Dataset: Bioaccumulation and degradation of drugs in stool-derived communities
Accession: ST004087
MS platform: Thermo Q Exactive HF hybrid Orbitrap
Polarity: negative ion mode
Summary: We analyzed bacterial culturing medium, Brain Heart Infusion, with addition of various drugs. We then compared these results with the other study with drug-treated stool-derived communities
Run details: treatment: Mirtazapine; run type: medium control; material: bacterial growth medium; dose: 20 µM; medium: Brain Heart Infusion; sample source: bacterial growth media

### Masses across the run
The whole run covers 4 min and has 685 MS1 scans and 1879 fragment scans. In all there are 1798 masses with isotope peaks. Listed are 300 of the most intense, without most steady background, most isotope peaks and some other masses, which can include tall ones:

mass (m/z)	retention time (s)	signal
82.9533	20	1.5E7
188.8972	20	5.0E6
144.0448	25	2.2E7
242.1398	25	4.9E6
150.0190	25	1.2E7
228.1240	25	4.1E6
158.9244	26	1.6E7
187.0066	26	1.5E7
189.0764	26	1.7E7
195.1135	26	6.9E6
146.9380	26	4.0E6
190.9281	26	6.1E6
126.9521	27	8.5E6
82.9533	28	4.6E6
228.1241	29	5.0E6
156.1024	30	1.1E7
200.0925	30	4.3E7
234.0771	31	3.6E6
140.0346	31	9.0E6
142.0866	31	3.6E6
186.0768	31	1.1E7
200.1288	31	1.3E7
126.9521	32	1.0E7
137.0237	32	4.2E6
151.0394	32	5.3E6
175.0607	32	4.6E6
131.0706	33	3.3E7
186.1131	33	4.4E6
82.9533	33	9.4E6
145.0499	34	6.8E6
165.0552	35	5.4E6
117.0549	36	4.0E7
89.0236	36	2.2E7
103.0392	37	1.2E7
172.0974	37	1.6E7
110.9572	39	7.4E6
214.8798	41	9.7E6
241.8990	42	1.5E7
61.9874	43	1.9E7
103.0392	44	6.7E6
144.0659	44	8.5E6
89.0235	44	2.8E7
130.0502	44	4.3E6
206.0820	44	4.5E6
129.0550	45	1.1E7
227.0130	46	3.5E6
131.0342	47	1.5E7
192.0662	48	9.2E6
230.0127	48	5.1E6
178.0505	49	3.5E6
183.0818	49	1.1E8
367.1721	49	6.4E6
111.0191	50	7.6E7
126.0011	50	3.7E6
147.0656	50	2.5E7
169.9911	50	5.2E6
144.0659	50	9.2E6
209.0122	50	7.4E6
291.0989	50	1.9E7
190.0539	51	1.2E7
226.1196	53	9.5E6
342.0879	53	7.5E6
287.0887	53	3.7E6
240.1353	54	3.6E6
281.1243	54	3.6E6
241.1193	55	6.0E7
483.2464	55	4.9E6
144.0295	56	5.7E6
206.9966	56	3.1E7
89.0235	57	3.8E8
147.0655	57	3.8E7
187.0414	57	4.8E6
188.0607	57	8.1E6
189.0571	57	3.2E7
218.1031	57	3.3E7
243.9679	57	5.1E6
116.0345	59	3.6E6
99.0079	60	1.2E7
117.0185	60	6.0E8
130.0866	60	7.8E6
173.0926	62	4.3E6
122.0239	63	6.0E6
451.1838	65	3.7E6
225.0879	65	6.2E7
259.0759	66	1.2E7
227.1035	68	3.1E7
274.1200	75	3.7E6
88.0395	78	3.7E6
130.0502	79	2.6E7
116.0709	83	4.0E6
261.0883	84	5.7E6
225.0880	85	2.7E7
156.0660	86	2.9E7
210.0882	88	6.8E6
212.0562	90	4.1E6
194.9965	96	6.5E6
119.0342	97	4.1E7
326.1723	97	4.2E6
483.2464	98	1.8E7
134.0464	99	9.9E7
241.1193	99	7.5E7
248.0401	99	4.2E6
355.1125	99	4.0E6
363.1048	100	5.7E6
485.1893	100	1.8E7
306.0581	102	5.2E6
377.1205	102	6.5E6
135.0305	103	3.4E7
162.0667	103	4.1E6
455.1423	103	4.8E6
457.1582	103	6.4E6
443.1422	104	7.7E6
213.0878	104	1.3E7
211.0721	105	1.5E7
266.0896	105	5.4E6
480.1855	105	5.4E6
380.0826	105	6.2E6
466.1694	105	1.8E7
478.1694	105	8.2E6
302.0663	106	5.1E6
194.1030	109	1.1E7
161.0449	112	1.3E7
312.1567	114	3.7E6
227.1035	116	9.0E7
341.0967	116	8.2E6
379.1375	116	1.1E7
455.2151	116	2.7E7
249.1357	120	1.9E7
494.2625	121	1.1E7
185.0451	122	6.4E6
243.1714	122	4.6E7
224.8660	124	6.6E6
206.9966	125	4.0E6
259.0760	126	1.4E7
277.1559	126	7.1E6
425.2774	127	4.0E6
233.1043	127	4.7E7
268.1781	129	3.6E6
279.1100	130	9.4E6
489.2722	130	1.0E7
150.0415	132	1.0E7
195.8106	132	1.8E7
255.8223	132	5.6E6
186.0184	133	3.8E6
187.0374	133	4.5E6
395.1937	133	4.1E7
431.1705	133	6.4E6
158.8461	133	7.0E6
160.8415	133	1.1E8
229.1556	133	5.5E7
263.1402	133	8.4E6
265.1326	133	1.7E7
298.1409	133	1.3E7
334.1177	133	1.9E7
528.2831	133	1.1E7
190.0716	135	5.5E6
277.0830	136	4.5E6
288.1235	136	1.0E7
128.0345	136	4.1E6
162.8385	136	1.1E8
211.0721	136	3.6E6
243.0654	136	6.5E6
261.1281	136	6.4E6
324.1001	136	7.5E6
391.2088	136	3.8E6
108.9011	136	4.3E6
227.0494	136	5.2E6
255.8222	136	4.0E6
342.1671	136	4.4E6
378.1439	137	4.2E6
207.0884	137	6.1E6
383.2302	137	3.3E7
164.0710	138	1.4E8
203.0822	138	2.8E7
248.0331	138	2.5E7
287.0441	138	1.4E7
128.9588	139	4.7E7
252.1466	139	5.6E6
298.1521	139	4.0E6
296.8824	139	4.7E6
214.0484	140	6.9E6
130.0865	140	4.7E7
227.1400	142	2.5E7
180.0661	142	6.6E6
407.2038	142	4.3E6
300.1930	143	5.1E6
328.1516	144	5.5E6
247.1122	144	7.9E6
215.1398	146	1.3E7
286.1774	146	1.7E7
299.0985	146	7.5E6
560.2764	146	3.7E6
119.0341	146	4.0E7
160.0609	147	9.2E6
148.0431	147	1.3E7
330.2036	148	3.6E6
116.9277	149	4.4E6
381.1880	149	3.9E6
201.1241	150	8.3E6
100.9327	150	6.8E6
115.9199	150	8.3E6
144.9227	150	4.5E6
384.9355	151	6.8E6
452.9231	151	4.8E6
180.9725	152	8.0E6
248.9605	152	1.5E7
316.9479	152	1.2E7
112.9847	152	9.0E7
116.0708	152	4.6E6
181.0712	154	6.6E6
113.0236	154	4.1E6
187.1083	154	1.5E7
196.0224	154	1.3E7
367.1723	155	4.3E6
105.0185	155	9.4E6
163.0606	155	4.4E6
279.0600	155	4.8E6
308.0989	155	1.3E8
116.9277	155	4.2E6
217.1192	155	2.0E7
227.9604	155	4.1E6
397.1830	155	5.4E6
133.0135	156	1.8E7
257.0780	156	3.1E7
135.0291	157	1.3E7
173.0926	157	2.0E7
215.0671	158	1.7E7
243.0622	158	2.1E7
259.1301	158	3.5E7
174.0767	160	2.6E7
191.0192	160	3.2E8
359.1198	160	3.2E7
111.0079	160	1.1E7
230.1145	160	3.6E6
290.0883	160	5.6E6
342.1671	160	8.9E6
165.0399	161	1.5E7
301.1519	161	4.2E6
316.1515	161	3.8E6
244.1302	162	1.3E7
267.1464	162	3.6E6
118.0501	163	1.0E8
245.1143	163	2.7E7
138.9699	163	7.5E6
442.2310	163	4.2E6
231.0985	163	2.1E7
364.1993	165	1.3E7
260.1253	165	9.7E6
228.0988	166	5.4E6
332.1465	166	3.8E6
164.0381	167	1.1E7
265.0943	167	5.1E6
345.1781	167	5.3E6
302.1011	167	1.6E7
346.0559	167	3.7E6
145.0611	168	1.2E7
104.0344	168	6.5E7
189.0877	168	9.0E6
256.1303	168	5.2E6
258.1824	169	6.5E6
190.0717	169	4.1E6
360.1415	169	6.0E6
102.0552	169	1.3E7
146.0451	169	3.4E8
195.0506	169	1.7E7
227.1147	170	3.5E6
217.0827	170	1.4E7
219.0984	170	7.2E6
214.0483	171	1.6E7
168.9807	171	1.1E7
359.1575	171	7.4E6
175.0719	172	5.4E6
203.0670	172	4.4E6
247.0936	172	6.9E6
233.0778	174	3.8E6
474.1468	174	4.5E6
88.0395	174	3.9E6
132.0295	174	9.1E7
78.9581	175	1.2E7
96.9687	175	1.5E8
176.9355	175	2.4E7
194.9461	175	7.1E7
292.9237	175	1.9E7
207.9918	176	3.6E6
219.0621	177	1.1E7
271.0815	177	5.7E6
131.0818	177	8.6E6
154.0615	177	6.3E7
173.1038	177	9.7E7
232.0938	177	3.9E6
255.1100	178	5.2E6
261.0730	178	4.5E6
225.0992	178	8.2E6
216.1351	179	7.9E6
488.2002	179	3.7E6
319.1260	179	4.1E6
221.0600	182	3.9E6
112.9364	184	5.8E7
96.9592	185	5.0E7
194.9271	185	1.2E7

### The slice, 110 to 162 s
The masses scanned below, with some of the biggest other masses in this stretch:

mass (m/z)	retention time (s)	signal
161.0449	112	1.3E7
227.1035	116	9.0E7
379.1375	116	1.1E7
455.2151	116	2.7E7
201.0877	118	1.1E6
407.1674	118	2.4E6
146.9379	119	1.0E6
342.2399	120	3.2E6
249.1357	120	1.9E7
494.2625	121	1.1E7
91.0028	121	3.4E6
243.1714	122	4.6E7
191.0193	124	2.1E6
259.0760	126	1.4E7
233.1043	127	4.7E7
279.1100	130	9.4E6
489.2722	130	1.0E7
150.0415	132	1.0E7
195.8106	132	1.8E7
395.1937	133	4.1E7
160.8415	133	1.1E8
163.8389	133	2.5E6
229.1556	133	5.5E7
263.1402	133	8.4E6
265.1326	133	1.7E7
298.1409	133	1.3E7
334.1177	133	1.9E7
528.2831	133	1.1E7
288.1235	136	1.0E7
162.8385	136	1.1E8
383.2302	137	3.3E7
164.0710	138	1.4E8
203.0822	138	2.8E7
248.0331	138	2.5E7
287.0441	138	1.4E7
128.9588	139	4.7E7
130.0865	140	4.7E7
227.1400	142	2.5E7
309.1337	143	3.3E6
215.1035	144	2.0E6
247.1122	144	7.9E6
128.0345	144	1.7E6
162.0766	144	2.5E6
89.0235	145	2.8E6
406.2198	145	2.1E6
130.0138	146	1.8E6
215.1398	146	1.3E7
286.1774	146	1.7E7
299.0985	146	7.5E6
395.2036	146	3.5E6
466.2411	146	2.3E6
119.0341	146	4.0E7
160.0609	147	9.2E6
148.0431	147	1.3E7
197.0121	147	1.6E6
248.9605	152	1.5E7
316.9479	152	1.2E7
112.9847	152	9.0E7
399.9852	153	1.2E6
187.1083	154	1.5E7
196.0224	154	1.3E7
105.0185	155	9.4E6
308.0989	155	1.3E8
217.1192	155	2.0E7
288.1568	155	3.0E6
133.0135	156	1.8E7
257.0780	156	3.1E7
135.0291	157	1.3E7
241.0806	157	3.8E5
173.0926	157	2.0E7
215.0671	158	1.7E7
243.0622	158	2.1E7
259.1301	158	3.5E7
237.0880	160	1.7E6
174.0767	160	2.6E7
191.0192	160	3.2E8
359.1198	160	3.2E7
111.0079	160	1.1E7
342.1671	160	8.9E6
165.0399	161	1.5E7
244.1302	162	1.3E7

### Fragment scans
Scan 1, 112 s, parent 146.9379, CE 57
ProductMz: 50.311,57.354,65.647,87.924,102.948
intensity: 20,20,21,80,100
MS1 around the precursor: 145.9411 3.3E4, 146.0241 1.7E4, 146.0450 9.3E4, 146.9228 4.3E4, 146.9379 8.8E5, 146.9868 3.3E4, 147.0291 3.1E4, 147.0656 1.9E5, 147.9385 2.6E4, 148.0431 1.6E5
Probably not a sample metabolite as such: iron adduct ion, FeC2H3O4-.

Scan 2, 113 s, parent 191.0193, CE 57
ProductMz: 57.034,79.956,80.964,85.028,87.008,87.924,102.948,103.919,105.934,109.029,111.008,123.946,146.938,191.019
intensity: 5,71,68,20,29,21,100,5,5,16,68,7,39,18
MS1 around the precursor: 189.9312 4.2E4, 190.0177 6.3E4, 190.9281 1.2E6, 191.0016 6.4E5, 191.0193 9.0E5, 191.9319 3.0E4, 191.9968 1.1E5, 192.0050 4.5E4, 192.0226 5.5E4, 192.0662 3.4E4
Composition C6H7O7-; not identified further. Much of the strong signal is not assigned to this ion. The spectrum may be mixed.

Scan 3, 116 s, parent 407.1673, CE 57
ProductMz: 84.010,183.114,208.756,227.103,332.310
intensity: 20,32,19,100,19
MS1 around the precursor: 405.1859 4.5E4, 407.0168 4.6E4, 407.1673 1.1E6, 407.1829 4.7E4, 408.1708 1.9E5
Precursor loses C6H12O6 to 227.103. Formula candidates: C16H27N2O10- 0.31.

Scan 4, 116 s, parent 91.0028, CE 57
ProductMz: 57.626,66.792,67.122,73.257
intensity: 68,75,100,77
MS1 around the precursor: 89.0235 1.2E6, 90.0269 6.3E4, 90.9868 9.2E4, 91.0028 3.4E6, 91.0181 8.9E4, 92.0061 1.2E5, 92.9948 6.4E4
Likely inorganic or metal-containing ion. This scan alone may not settle the call.

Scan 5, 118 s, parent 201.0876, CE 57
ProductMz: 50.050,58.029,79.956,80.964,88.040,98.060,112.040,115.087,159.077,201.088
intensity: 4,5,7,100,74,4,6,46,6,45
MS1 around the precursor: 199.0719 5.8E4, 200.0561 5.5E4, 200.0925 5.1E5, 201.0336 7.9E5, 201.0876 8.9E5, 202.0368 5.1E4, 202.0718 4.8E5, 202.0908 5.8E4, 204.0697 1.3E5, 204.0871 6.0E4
Composition C8H13N2O4-; not identified further. Class: Carboxylic acids and derivatives.
Annotated peaks: 58.029: C2H4NO- | 88.040: C3H6NO2- | 98.060: C5H8NO- | 112.040: C5H6NO2- (C3H7NO2 lost) | 115.087: C5H11N2O- (C3H2O3 lost) | 159.077: C6H11N2O3- (C2H2O lost) | 201.088: C8H13N2O4- (precursor)

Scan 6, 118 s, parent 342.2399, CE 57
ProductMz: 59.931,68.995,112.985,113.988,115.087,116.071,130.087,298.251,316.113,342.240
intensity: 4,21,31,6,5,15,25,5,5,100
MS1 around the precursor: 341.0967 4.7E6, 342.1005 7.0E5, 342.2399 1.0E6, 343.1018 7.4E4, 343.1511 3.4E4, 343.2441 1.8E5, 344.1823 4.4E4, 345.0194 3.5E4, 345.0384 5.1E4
Likely formula C17H33N3O4 ([M-H]-, ion C17H32N3O4-).

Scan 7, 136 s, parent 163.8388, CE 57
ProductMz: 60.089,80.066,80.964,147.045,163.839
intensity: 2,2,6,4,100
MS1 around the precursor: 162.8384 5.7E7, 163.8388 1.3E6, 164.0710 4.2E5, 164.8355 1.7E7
Likely inorganic or metal-containing ion. This scan alone may not settle the call.

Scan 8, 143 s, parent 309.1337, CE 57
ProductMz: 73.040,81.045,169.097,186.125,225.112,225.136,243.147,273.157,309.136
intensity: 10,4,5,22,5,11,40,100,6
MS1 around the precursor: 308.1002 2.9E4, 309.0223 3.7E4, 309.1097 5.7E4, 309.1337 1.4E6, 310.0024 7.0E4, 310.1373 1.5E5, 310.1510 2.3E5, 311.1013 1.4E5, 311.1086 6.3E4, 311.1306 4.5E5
Likely formula C11H22N4O4 ([M+Cl]-, ion C11H22ClN4O4-).
Possible structures for C11H22N4O4 [M+Cl]- (probability): CC(C)CC(NC(=O)C(N)CO)C(=O)NCC(N)=O, p=0.15 | CCC(C)C(NC(=O)C(N)CO)C(=O)NCC(N)=O (in silico), p=0.06 | not listed, p=0.79
Annotated peaks: 73.040: C2H5N2O- | 81.045: C4H5N2- | 169.097: C8H13N2O2- | 225.112: C7H18ClN4O2- (C4H4O2 lost) | 243.147: C10H19N4O3- (CH3ClO lost) | 273.157: C11H21N4O4- (HCl lost)

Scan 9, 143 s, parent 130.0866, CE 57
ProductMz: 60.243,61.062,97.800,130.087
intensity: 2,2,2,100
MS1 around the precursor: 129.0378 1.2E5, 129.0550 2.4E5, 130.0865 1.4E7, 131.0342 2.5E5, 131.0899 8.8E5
Best ion formula, uncertain: C6H12NO2-. May be an in-source fragment.

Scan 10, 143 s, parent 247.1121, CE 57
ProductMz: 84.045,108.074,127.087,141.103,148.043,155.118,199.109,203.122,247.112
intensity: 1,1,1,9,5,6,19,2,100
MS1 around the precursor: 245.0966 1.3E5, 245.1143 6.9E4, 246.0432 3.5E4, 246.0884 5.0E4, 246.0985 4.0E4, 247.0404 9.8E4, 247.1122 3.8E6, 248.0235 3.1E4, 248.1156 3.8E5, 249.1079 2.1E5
[M-H]- of C10H20N2O3S; probably CSCCC(NC(=O)C(N)C(C)C)C(=O)O or a near isomer. Class: Carboxylic acids and derivatives.
Annotated peaks: 84.045: C4H6NO- | 127.087: C6H11N2O- | 141.103: C7H13N2O- | 148.043: C5H10NO2S- (C5H9NO lost) | 155.118: C8H15N2O- (C2H4O2S lost) | 199.109: C9H15N2O3- (CH4S lost) | 203.122: C9H19N2OS- (CO2 lost) | 247.112: C10H19N2O3S- (precursor)

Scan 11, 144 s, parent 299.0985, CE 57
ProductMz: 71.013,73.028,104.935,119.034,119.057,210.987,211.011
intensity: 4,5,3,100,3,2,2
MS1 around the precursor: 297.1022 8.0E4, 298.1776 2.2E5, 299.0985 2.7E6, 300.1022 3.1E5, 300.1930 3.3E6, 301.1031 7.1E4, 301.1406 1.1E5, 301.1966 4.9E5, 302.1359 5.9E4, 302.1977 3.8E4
Precursor loses C6H12O6 to 119.034.

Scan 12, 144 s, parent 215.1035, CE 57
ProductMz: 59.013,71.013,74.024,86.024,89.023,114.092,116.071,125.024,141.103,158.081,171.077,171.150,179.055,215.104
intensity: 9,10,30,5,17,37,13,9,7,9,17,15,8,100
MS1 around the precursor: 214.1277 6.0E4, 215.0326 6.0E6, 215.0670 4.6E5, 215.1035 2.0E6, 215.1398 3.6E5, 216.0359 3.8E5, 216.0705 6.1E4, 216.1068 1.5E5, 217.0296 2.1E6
Likely formula C9H16N2O4 ([M-H]-, ion C9H15N2O4-). Class: Carboxylic acids and derivatives. The spectrum may be mixed.
Annotated peaks: 59.013: C2H3O2- | 71.013: C3H3O2- | 74.024: C2H4NO2- | 86.024: C3H4NO2- | 89.023: C3H5O3- | 114.092: C6H12NO- | 116.071: C5H10NO2- (C4H5NO2 lost) | 125.024: C6H5O3- (C3H10N2O lost) | 141.103: C7H13N2O- (C2H2O3 lost) | 158.081: C7H12NO3- (C2H3NO lost) | 171.077: C7H11N2O3- (C2H4O lost) | 215.104: C9H15N2O4- (precursor)

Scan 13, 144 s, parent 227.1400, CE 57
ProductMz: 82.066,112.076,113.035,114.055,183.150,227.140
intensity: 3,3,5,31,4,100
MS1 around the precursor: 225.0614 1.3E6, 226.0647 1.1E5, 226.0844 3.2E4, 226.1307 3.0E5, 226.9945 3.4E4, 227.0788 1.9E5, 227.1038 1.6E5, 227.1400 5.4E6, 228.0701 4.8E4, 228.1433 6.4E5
[M-H]- of C11H20N2O3; probably Leucylproline, CC(C)CC(N)C(=O)N1CCCC1C(=O)O or a near isomer. Class: Carboxylic acids and derivatives.
Annotated peaks: 82.066: C5H8N- | 112.076: C6H10NO- | 113.035: C4H5N2O2- | 114.055: C5H8NO2- | 183.150: C10H19N2O- (CO2 lost) | 227.140: C11H19N2O3- (precursor)

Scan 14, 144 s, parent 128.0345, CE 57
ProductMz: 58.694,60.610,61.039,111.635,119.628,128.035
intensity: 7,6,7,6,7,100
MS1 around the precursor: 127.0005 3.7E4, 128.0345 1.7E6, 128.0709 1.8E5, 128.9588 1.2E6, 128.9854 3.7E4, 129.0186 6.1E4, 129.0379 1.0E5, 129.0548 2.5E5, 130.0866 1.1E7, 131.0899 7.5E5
Composition C5H6NO3-; not identified further. This scan alone may not settle the call.

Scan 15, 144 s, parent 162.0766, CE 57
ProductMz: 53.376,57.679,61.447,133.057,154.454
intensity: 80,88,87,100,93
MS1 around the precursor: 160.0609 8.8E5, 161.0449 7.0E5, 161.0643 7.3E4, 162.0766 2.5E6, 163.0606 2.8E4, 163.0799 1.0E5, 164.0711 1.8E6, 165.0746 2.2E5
Best ion formula, uncertain: C6H12NO4-. This ion alone may not settle the call. Much of the strong signal is not assigned to this ion.

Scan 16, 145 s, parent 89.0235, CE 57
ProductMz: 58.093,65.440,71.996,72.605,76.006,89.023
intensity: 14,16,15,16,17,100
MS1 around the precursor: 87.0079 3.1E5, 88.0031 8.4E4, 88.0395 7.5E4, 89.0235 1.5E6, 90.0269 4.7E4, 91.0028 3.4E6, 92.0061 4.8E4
Best ion formula, uncertain: C3H5O3-. This scan alone may not settle the call.

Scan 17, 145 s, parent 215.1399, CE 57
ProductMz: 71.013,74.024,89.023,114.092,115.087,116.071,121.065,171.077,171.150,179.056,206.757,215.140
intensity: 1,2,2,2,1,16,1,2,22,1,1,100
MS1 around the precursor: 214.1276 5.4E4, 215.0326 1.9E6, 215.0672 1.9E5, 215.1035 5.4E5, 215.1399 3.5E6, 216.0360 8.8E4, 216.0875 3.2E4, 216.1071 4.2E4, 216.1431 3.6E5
Tentatively Valylvaline, CC(C)C(N)C(=O)NC(C(=O)O)C(C)C or a related isomer (C10H20N2O3, [M-H]-). Class: Carboxylic acids and derivatives.
Annotated peaks: 71.013: C3H3O2- | 74.024: C2H4NO2- | 89.023: C3H5O3- | 114.092: C6H12NO- | 115.087: C5H11N2O- | 116.071: C5H10NO2- (C5H9NO lost) | 171.077: C7H11N2O3- (C3H8 lost) | 171.150: C9H19N2O- (CO2 lost) | 215.140: C10H19N2O3- (precursor)

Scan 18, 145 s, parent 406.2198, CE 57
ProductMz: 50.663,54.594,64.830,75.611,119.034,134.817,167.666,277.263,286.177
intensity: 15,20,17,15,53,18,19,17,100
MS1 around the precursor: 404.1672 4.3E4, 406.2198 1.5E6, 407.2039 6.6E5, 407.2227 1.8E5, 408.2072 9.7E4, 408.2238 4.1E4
Best ion formula, uncertain: C15H37NO9P-. This scan alone may not settle the call.
Annotated peaks: 119.034: C4H7O4- | 286.177: C11H29NO5P-

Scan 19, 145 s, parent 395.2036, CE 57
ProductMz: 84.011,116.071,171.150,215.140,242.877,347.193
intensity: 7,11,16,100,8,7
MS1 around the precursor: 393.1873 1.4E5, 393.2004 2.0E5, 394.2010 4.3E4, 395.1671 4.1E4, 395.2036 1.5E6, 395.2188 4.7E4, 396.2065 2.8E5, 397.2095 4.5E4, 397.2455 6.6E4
Precursor loses C6H12O6 to 215.140.

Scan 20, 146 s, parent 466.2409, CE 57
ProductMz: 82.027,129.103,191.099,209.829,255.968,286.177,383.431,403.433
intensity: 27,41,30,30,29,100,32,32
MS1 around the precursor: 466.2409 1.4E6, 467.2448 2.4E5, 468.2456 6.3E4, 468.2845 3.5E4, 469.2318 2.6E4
Best ion formula, uncertain: C17H41NO11P-. This ion alone may not settle the call. Much of the strong signal is not assigned to this ion.

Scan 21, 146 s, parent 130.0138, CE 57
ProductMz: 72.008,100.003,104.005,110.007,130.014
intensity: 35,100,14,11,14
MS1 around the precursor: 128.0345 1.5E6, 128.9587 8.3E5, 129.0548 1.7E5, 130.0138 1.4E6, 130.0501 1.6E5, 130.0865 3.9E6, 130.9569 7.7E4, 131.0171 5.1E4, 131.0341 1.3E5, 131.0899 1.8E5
Likely formula C4H5NO4 ([M-H]-, ion C4H4NO4-). The spectrum may be mixed.
Annotated peaks: 72.008: C2H2NO2- (C2H2O2 lost) | 100.003: C3H2NO3- (CH2O lost) | 130.014: C4H4NO4- (precursor)

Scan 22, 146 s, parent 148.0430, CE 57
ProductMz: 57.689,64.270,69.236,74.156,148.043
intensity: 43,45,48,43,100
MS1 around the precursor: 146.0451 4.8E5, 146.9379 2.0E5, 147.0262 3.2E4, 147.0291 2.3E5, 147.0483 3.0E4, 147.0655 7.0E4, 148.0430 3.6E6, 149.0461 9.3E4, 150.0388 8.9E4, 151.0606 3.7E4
Best ion formula, uncertain: C5H10NO2S-. This scan alone may not settle the call. Much of the strong signal is not assigned to this ion.

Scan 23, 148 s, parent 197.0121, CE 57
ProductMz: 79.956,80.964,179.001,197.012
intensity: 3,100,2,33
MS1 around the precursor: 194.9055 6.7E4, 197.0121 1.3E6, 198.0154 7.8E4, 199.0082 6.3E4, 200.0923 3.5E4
Likely formula C5H10O6S ([M-H]-, ion C5H9O6S-).
Possible structures for C5H10O6S [M-H]- (probability): 2-hydroxy-5-sulfopentanoic acid, O=C(O)C(O)CCCS(=O)(=O)O, p=0.09 | 5-hydroxy-3-sulfopentanoic acid, O=C(O)CC(CCO)S(=O)(=O)O, p=0.04 | 3-hydroxy-4-methoxy-4-oxobutane-1-sulfonic acid, COC(=O)C(O)CCS(=O)(=O)O, p=0.03 | O=C(O)CCCC(O)S(=O)(=O)O (in silico), p=0.03 | not listed, p=0.81
Annotated peaks: 80.964: HO3S- | 197.012: C5H9O6S- (precursor)

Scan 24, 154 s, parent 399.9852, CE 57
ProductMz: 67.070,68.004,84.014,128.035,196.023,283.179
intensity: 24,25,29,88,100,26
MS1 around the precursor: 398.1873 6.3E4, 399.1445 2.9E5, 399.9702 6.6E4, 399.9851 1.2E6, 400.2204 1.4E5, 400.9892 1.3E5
Formula candidates: C10H12NO12P2- 0.38; C9H11N3O11PS- 0.12.

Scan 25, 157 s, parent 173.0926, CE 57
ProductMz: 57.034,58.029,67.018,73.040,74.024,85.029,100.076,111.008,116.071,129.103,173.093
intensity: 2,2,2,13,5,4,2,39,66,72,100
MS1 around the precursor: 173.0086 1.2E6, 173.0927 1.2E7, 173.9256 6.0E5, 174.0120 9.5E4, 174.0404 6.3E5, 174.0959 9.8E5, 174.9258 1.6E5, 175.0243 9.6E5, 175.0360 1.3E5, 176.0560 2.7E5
Tentatively Gly-Val, CC(C)C(NC(=O)CN)C(=O)O or a related isomer (C7H14N2O3, [M-H]-). Class: Carboxylic acids and derivatives.
Annotated peaks: 73.040: C2H5N2O- | 74.024: C2H4NO2- (C5H9NO lost) | 85.029: C4H5O2- (C3H8N2O lost) | 116.071: C5H10NO2- (C2H3NO lost) | 129.103: C6H13N2O- (CO2 lost) | 173.093: C7H13N2O3- (precursor)

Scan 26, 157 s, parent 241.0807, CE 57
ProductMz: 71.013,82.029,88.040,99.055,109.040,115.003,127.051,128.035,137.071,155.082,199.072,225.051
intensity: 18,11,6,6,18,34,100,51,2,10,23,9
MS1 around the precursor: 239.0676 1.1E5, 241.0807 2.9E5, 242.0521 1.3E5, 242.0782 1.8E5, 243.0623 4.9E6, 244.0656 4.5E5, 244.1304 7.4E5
Comes out with scan 25, and the two masses fit one molecule, C7H14N2O3, as [M-H]- there and [M-H+HCOONa]- here. Tentatively Gly-Val, CC(C)C(NC(=O)CN)C(=O)O or a related isomer (C7H14N2O3, [M-H+HCOONa]-). This ion alone may not settle the call.
Annotated peaks: 71.013: C3H3O2- | 82.029: C4H4NO- | 88.040: C3H6NO2- | 99.055: C4H7N2O- | 109.040: C5H5N2O- | 115.003: C4H3O4- | 128.035: C5H6NO3- | 155.082: C7H11N2O2- (CH3NaO3 lost) | 199.072: C8H11N2O4-

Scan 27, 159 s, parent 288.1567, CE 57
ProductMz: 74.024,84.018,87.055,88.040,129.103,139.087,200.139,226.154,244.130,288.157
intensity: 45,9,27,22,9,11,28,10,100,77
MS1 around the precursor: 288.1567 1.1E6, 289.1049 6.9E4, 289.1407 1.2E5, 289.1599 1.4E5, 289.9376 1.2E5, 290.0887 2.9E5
Likely formula C12H23N3O5 ([M-H]-, ion C12H22N3O5-).
Possible structures for C12H23N3O5 [M-H]- (probability): Gly-Ile-Thr, CCC(C)C(NC(=O)CN)C(=O)NC(C(=O)O)C(C)O, p=0.09 | Leu-Gly-Thr, CC(C)CC(N)C(=O)NCC(=O)NC(C(=O)O)C(C)O, p=0.05 | Gly-Leu-Thr, CC(C)CC(NC(=O)CN)C(=O)NC(C(=O)O)C(C)O, p=0.03 | not listed, p=0.83
Annotated peaks: 74.024: C2H4NO2- | 87.055: C3H7N2O- | 88.040: C3H6NO2- | 129.103: C6H13N2O- | 139.087: C7H11N2O- | 200.139: C9H18N3O2- (C3H4O3 lost) | 226.154: C11H20N3O2- (CH2O3 lost) | 244.130: C10H18N3O4- (C2H4O lost) | 288.157: C12H22N3O5- (precursor)

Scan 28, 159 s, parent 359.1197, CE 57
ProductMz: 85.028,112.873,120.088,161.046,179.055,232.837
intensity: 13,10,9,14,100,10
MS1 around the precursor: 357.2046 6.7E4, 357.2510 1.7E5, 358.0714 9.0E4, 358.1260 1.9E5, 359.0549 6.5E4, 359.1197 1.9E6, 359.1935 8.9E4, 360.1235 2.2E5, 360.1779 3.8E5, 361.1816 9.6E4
Composition C12H23O12-; not identified further. Class: Organooxygen compounds.
Annotated peaks: 85.028: C4H5O2- | 161.046: C6H9O5- | 179.055: C6H11O6-

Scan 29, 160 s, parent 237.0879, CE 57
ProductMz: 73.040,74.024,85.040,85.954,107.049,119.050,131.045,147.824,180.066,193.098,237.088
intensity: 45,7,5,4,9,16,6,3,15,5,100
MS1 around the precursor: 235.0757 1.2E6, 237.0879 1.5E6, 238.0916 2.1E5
Level 2: Gly-Tyr | C11H14N2O4 | [M-H]- | NCC(O)=NC(Cc1ccc(O)cc1)C(=O)O. Compound class: Organic acids and derivatives > Carboxylic acids and derivatives.
Annotated peaks: 73.040: C2H5N2O- | 74.024: C2H4NO2- glycinate | 85.040: C3H5N2O- | 107.049: C7H7O- (piece *Cc1ccc(O)cc1) | 119.050: C8H7O- | 131.045: C4H7N2O3- (piece *C(N=C(O)CN)C(=O)O) | 180.066: C9H10NO3- (C2H3NO lost) | 193.098: C10H13N2O2- (CO2 lost) | 237.088: C11H13N2O4- (precursor)

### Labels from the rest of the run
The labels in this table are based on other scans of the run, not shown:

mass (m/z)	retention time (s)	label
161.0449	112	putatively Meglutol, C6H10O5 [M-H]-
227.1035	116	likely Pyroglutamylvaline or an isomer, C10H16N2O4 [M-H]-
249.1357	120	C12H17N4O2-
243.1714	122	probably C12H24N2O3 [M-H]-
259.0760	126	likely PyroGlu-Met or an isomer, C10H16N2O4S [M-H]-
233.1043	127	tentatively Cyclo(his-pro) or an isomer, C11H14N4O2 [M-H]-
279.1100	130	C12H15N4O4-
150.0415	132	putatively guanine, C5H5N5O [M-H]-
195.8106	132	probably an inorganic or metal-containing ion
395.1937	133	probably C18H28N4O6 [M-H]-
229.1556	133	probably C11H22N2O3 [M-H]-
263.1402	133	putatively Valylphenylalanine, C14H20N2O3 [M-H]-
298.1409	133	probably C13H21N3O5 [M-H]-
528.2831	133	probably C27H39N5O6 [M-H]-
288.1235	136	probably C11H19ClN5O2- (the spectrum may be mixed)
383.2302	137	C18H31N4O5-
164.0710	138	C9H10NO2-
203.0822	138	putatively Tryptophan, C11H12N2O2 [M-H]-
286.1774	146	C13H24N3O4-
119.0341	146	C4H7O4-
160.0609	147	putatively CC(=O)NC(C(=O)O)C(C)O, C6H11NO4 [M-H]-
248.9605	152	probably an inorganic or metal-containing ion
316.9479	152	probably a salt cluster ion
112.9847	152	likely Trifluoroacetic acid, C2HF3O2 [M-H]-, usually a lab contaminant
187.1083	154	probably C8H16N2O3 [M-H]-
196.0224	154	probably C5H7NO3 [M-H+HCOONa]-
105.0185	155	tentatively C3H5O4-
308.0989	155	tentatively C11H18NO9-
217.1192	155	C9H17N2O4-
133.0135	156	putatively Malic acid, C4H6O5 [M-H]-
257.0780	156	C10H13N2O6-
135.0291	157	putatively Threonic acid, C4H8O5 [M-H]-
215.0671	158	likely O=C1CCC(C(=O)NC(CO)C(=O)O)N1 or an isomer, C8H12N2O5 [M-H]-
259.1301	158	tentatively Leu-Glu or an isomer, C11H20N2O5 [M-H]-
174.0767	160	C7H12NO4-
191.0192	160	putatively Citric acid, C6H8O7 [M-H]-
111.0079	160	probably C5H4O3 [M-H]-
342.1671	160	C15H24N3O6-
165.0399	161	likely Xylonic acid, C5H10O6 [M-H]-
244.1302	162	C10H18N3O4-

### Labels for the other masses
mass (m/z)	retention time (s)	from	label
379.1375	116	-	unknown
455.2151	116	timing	probably [2M-H]- of the molecule that gives 227.1035 (likely Pyroglutamylvaline or an isomer)
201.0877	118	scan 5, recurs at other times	C8H13N2O4- (perhaps background, or a peak's tail)
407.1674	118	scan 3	unknown
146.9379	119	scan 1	probably an iron adduct ion
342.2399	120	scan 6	probably C17H33N3O4 [M-H]-
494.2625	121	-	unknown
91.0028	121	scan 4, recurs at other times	probably an inorganic or metal-containing ion (perhaps background, or a peak's tail)
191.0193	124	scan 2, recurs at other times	probably C6H7O7- (the spectrum may be mixed) (perhaps background, or a peak's tail)
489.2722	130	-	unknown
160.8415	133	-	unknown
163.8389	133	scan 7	probably an inorganic or metal-containing ion
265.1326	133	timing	probably [M+Cl]- of the molecule that gives 229.1556 (C11H22N2O3)
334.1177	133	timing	probably [M+Cl]- of the molecule that gives 298.1409 (C13H21N3O5)
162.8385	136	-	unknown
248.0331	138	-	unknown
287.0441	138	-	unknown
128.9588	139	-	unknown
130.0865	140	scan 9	tentatively C6H12NO2-
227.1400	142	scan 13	likely Leucylproline or an isomer, C11H20N2O3 [M-H]-
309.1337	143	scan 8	probably C11H22N4O4 [M+Cl]-
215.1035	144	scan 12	probably C9H16N2O4 [M-H]- (the spectrum may be mixed)
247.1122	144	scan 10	likely CSCCC(NC(=O)C(N)C(C)C)C(=O)O or an isomer, C10H20N2O3S [M-H]-
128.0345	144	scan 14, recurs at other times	probably C5H6NO3- (perhaps background, or a peak's tail)
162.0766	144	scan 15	tentatively C6H12NO4- (the spectrum may be mixed)
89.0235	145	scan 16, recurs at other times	tentatively C3H5O3- (perhaps background, or a peak's tail)
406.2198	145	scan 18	tentatively C15H37NO9P-
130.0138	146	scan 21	probably C4H5NO4 [M-H]- (the spectrum may be mixed)
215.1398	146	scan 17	tentatively Valylvaline or an isomer, C10H20N2O3 [M-H]-
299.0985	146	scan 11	unknown
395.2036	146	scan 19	unknown
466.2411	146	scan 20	tentatively C17H41NO11P- (the spectrum may be mixed)
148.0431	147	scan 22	tentatively C5H10NO2S- (the spectrum may be mixed)
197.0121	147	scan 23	probably C5H10O6S [M-H]-
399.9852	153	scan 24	unknown
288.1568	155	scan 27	probably C12H23N3O5 [M-H]-
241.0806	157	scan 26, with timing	probably [M-H+HCOONa]- of the molecule that gives 173.0926 (tentatively Gly-Val or an isomer)
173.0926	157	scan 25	tentatively Gly-Val or an isomer, C7H14N2O3 [M-H]-
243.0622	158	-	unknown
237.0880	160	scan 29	putatively Gly-Tyr, C11H14N2O4 [M-H]-
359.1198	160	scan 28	C12H23O12-

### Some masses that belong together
- At 116 s, 2 masses probably come from one molecule, likely Pyroglutamylvaline or an isomer (C10H16N2O4): 227.1035 [M-H]- and 455.2151 [2M-H]-.
- At 133 s, 2 masses probably come from one molecule, C11H22N2O3: 229.1556 [M-H]- and 265.1326 [M+Cl]-.
- At 133 s, 2 masses probably come from one molecule, C13H21N3O5: 298.1409 [M-H]- and 334.1177 [M+Cl]-.
- At 157 s, 2 masses probably come from one molecule, tentatively Gly-Val or an isomer (C7H14N2O3): 173.0926 [M-H]- and 241.0806 [M-H+HCOONa]-.